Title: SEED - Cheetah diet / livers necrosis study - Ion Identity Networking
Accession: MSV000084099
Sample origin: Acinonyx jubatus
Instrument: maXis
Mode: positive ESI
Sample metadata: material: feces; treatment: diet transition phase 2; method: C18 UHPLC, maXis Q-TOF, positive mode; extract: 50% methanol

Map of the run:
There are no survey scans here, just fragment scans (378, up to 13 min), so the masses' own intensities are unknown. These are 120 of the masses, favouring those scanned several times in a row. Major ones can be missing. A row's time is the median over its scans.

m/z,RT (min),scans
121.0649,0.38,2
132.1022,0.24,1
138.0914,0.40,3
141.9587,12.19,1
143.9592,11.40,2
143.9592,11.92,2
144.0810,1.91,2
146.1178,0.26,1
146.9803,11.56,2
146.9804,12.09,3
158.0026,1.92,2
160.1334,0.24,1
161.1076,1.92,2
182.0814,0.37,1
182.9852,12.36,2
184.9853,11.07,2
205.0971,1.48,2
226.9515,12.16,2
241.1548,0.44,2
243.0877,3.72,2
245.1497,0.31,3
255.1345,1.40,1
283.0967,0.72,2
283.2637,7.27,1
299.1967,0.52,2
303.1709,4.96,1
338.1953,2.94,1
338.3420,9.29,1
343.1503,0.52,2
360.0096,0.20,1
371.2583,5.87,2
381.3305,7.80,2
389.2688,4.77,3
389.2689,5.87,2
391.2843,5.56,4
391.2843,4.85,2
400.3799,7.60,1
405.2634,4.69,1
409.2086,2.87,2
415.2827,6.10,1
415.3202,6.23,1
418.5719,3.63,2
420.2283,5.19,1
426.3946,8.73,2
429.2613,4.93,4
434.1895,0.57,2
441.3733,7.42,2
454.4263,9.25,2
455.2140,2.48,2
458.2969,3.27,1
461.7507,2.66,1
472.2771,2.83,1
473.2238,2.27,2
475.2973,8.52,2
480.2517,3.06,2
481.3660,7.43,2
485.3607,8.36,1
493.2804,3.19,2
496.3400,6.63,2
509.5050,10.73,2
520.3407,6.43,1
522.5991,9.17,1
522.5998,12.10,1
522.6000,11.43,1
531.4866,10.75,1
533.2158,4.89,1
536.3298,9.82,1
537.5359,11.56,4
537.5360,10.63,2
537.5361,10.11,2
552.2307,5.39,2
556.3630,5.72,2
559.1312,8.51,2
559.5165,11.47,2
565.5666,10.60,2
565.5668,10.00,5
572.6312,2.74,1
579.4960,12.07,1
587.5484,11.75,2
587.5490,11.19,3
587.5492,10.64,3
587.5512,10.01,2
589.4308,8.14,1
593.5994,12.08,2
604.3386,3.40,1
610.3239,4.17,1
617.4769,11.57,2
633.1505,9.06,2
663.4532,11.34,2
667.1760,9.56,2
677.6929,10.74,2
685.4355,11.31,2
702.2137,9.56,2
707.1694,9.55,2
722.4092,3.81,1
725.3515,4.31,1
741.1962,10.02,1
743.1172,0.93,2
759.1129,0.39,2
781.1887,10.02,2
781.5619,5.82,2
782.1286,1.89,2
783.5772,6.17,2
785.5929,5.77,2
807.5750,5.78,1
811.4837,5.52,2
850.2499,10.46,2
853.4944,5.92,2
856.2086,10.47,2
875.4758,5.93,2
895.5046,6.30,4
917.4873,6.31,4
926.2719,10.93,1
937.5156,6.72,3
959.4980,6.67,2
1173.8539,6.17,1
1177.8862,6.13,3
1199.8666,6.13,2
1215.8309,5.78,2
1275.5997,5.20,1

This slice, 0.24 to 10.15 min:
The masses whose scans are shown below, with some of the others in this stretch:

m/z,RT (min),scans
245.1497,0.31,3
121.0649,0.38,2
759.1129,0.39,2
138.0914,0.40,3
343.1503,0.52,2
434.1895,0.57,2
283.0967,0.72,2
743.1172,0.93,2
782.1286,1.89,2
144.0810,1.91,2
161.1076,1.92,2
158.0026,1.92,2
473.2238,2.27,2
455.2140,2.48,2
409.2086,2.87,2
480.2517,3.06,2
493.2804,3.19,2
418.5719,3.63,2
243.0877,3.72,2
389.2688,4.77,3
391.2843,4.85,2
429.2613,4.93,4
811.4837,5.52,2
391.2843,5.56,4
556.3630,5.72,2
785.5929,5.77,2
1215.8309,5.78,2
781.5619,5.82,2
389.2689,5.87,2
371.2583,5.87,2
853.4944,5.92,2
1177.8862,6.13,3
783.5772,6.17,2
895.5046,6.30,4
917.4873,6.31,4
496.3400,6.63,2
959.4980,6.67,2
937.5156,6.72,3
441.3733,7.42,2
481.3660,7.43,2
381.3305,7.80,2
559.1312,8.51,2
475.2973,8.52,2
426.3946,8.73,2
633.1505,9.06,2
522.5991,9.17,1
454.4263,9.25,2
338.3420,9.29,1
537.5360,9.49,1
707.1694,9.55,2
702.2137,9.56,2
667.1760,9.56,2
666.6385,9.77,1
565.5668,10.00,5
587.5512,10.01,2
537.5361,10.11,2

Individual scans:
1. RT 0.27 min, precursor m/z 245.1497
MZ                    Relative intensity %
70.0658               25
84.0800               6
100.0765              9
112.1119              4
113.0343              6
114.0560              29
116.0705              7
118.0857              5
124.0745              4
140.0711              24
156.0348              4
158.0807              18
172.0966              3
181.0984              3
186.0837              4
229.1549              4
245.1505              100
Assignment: C11H21N2O4+; most likely C11H21N2O4 as [M]+. No structure assigned. Confidence 0.90. Class: Carboxylic acids and derivatives.
Possible structures for C11H21N2O4 [M]+ (probability): C[N+](C)(C)C(CO)C(=O)N1CCCC1C(=O)O (in silico) (0.18) | none of these (0.82)

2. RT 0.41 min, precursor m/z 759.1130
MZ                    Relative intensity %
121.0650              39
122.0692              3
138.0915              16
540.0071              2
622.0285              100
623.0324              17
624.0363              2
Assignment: By mass alone: 138.0915 C8H12NO+, 121.0650 C8H9O+. No formula scored well. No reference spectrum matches.

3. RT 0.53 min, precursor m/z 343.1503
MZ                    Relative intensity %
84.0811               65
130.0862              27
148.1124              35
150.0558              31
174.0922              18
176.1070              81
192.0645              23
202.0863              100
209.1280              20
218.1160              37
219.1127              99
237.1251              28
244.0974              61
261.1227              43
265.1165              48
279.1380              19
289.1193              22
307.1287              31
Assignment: Precursor loses 2 H2O to 307.1287, 3 H2O to 289.1193. C15H23N2O7+; most likely C15H22N2O7 as [M+H]+. No structure assigned. Confidence 0.89. Class: Carboxylic acids and derivatives.
Possible structures for C15H22N2O7 [M+H]+ (probability): NC(CCCCn1c(C(=O)O)ccc1C1OCC(O)C1O)C(=O)O (in silico) (0.13) | none of these (0.87)

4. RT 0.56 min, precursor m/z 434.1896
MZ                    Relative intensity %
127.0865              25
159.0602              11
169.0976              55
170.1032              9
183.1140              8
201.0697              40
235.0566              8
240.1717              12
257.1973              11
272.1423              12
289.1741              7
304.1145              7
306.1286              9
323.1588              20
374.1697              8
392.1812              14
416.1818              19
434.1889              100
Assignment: Precursor loses C2H4O2 to 374.1697. C17H32N5O4S2+; most likely C17H31N5O4S2 as [M+H]+. No structure assigned. Confidence 0.83. Class: Carboxylic acids and derivatives.

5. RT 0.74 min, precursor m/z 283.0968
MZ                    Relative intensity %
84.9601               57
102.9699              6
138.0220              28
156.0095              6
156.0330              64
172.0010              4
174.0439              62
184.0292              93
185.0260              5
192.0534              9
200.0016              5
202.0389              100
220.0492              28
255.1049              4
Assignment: Probably not a sample metabolite as such: calcium adduct ion, CaC11H19N2O4+. Confidence 0.78.

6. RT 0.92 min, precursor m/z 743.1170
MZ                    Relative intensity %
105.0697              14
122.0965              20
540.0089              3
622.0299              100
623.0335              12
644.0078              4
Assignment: By mass alone: 122.0965 C8H12N+, 105.0697 C8H9+. No formula scored well. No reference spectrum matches.

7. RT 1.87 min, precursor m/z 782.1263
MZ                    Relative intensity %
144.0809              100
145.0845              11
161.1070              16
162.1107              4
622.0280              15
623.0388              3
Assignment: By mass alone: 161.1070 C10H13N2+, 144.0809 C10H10N+. No formula scored well. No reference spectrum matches.

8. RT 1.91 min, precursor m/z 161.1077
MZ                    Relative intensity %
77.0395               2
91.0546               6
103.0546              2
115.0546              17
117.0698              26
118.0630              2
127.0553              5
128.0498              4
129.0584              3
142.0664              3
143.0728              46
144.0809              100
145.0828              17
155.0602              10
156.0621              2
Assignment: Precursor loses NH3 to 144.0809. Likely Tryptamine, NCCc1c[nH]c2ccccc12 (C10H12N2, [M+H]+). Confidence 0.83. Class: Indoles and derivatives.
Possible structures for C10H12N2 [M+H]+ (probability): Tryptamine, NCCc1c[nH]c2ccccc12 (0.83) | none of these (0.17)

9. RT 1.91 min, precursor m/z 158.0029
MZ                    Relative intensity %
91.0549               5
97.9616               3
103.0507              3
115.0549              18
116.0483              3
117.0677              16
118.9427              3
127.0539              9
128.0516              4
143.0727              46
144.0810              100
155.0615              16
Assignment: No formula scored well. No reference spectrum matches.

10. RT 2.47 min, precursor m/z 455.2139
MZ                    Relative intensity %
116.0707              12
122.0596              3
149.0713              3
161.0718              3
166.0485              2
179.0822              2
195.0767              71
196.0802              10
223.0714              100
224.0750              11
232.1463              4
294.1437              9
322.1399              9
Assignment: By mass alone: 116.0707 C5H10NO2+. Tentative formulas, best first: C20H31N4O8+ 0.18. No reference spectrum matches.

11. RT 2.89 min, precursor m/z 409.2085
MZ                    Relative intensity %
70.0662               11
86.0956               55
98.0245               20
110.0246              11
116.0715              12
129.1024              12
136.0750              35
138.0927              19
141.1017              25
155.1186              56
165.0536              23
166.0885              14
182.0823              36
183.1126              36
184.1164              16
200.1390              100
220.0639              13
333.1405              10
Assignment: Tentatively Asn-Leu-Tyr, CC(C)CC(NC(=O)C(N)CC(N)=O)C(=O)NC(Cc1ccc(O)cc1)C(=O)O or a related isomer (C19H28N4O6, [M+H]+). Confidence 0.52. Class: Polypeptides.
Possible structures for C19H28N4O6 [M+H]+ (probability): Asn-Leu-Tyr, CC(C)CC(NC(=O)C(N)CC(N)=O)C(=O)NC(Cc1ccc(O)cc1)C(=O)O (0.42) | Asn-Ile-Tyr, CCC(C)C(NC(=O)C(N)CC(N)=O)C(=O)NC(Cc1ccc(O)cc1)C(=O)O (0.10) | none of these (0.48)

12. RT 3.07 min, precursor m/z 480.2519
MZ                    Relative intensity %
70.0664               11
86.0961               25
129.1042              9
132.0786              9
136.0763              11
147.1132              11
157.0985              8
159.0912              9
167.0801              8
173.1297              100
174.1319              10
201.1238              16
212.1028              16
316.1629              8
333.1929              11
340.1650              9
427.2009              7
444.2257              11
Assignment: By mass alone: 147.1132 C6H15N2O2+, 136.0763 C8H10NO+, 86.0961 C5H12N+. Possible markers: 86.0961 (leucine or isoleucine immonium). No formula scored well. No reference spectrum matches.

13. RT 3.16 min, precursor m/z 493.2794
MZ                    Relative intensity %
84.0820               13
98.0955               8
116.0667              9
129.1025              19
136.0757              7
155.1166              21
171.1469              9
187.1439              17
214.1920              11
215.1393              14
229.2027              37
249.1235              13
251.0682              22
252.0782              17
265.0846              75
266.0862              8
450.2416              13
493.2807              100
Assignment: C28H37N4O4+; most likely C28H36N4O4 as [M+H]+. No structure assigned. This scan alone may not settle the call. Confidence 0.82.
Possible structures for C28H36N4O4 [M+H]+ (probability): O=C1C2c3cc(ccc3OC2c2ccc(O)cc2)C2CC(O)=NCCCN1CCCCNCCCN2 (0.22) | O=C1CC2NCCCNCCCCN(CCCN1)C(=O)C=Cc1ccc(O)c(c1)Oc1ccc2cc1 (0.12) | O=C1CC2NCCCNCCCCN(CCCN1)C(=O)C1c3c(cccc32)OC1c1ccc(O)cc1 (0.12) | none of these (0.54)

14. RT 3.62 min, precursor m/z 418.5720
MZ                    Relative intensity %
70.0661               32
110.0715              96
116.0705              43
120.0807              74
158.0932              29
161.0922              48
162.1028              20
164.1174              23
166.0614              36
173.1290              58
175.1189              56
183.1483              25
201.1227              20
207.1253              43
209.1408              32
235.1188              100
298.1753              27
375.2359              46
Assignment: By mass alone: 173.1290 C8H17N2O2+, 161.0922 C6H13N2O3+, 120.0807 C8H10N+, 116.0705 C5H10NO2+, 110.0715 C5H8N3+. Possible markers: 120.0807 (phenylalanine immonium), 110.0715 (histidine immonium). No formula scored well. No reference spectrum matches.

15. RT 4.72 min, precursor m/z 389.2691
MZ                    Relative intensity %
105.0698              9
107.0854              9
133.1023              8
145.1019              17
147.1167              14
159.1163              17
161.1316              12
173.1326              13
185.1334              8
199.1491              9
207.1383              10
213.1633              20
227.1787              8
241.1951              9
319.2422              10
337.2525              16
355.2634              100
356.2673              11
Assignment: Composition C24H37O4+; not identified further.

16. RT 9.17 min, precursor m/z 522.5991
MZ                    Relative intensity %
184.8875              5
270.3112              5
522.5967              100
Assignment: Ion formula probably C36H76N+. This scan alone may not settle the call.

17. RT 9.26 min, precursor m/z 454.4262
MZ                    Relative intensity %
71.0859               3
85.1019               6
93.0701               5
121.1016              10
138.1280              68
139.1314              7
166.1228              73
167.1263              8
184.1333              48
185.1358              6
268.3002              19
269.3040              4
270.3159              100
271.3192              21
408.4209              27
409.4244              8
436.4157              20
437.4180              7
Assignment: Precursor loses H2O to 436.4157, CH2O2 to 408.4209. Tentatively 10-(octadecylamino)-10-oxodecanoic acid, CCCCCCCCCCCCCCCCCCNC(=O)CCCCCCCCC(=O)O or a related isomer (C28H55NO3, [M+H]+). Confidence 0.69. Class: Fatty Acyls.

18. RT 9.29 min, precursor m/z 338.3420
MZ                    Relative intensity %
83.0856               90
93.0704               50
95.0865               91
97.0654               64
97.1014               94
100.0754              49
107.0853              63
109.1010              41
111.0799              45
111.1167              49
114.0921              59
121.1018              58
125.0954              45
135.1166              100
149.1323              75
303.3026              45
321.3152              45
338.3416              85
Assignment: Precursor loses NH3 to 321.3152. C22H44NO+; most likely C22H43NO as [M+H]+. No structure assigned. Confidence 0.96. Class: Fatty Acyls.

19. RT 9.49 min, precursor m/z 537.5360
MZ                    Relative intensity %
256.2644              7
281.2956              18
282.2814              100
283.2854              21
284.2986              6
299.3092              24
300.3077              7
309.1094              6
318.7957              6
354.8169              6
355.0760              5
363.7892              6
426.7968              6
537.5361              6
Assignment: Composition C34H69N2O2+; not identified further.

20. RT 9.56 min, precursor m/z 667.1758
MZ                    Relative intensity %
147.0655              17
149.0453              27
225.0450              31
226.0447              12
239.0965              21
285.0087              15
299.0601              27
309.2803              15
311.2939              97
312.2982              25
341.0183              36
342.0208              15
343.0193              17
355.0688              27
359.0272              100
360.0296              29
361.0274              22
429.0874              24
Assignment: Reads as siloxane background ion. Confidence 0.95.

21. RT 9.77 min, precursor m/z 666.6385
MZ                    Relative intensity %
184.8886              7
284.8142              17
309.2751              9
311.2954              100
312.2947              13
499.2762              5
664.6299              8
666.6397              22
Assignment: Tentative formulas, best first: C42H84NO4+ 0.27. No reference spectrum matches.

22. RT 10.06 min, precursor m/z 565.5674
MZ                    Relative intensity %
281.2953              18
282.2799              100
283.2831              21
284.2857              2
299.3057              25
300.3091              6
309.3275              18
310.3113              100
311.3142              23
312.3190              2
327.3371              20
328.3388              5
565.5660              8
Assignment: Likely N-[2-(hexadecanoylamino)ethyl]octadecanamide, CCCCCCCCCCCCCCCCCC(=O)NCCNC(=O)CCCCCCCCCCCCCCC or a close isomer (C36H72N2O2, [M+H]+). Confidence 0.73. Class: Fatty Acyls.

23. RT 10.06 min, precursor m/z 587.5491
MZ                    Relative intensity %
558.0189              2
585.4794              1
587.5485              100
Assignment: Composition C36H72N2NaO2+; not identified further. Another ion of the same compound would help confirm this.

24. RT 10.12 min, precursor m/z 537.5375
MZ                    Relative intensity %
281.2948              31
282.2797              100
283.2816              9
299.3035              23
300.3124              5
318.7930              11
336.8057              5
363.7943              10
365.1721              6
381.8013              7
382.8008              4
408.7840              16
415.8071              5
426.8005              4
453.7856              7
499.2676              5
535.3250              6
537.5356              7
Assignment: Tentatively N-[2-(hexadecanoylamino)ethyl]hexadecanamide, CCCCCCCCCCCCCCCC(=O)NCCNC(=O)CCCCCCCCCCCCCCC or a related isomer (C34H68N2O2, [M+H]+). Confidence 0.64. Class: Fatty Acyls.

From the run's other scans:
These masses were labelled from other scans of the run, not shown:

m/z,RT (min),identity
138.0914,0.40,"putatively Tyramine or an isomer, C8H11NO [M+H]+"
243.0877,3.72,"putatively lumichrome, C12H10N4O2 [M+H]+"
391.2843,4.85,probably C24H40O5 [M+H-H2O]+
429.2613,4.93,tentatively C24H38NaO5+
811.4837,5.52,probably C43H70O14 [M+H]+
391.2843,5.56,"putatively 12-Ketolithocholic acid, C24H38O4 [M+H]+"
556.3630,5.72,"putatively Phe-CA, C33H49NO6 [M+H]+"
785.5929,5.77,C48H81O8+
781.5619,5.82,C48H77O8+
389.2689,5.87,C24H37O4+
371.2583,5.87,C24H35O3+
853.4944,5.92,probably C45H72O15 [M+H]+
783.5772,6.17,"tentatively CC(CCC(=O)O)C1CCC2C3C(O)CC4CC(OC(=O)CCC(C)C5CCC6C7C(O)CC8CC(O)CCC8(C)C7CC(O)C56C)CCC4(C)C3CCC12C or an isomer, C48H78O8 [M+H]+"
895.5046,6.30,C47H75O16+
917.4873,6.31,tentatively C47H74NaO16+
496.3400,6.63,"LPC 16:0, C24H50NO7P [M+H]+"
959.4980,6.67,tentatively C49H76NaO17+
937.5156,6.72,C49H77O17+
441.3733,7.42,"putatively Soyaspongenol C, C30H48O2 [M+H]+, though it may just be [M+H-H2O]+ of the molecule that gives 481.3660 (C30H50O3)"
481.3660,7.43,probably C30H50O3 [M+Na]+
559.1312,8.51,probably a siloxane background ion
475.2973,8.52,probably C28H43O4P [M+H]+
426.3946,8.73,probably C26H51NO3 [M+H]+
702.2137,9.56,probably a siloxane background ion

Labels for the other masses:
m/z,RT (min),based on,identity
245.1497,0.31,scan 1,probably C11H21N2O4 [M]+
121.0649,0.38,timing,probably [M+H-NH3]+ of the molecule that gives 138.0914 (putatively Tyramine or an isomer)
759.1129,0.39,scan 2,unknown
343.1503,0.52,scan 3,probably C15H22N2O7 [M+H]+
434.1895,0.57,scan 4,probably C17H31N5O4S2 [M+H]+
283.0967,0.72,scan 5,probably a calcium adduct ion
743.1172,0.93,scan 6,unknown
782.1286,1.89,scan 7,unknown
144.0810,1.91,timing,probably [M+H-NH3]+ of the molecule that gives 161.1076 (likely Tryptamine)
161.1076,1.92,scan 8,"likely Tryptamine, C10H12N2 [M+H]+"
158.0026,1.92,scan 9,unknown
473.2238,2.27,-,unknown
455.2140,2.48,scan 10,unknown
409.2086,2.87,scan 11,"tentatively Asn-Leu-Tyr or an isomer, C19H28N4O6 [M+H]+"
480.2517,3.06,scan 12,unknown
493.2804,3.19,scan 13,probably C28H36N4O4 [M+H]+
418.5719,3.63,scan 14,unknown
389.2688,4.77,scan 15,probably C24H37O4+
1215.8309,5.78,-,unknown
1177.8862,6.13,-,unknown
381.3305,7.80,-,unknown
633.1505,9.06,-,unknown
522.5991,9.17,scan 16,tentatively C36H76N+
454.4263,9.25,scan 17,"tentatively 10-(octadecylamino)-10-oxodecanoic acid or an isomer, C28H55NO3 [M+H]+, usually a lab contaminant"
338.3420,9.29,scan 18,probably C22H43NO [M+H]+
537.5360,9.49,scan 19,probably C34H69N2O2+
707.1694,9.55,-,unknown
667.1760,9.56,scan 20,probably a siloxane background ion
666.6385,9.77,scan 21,unknown
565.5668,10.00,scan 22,"likely N-[2-(hexadecanoylamino)ethyl]octadecanamide or an isomer, C36H72N2O2 [M+H]+, usually a lab contaminant"
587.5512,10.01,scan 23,probably C36H72N2NaO2+
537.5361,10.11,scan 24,"tentatively N-[2-(hexadecanoylamino)ethyl]hexadecanamide or an isomer, C34H68N2O2 [M+H]+, usually a lab contaminant"

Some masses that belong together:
- At 0.40 min, 2 masses probably come from one molecule, putatively Tyramine or an isomer (C8H11NO): 138.0914 [M+H]+ and 121.0649 [M+H-NH3]+.
- At 1.92 min, 2 masses probably come from one molecule, likely Tryptamine (C10H12N2): 161.1076 [M+H]+ and 144.0810 [M+H-NH3]+.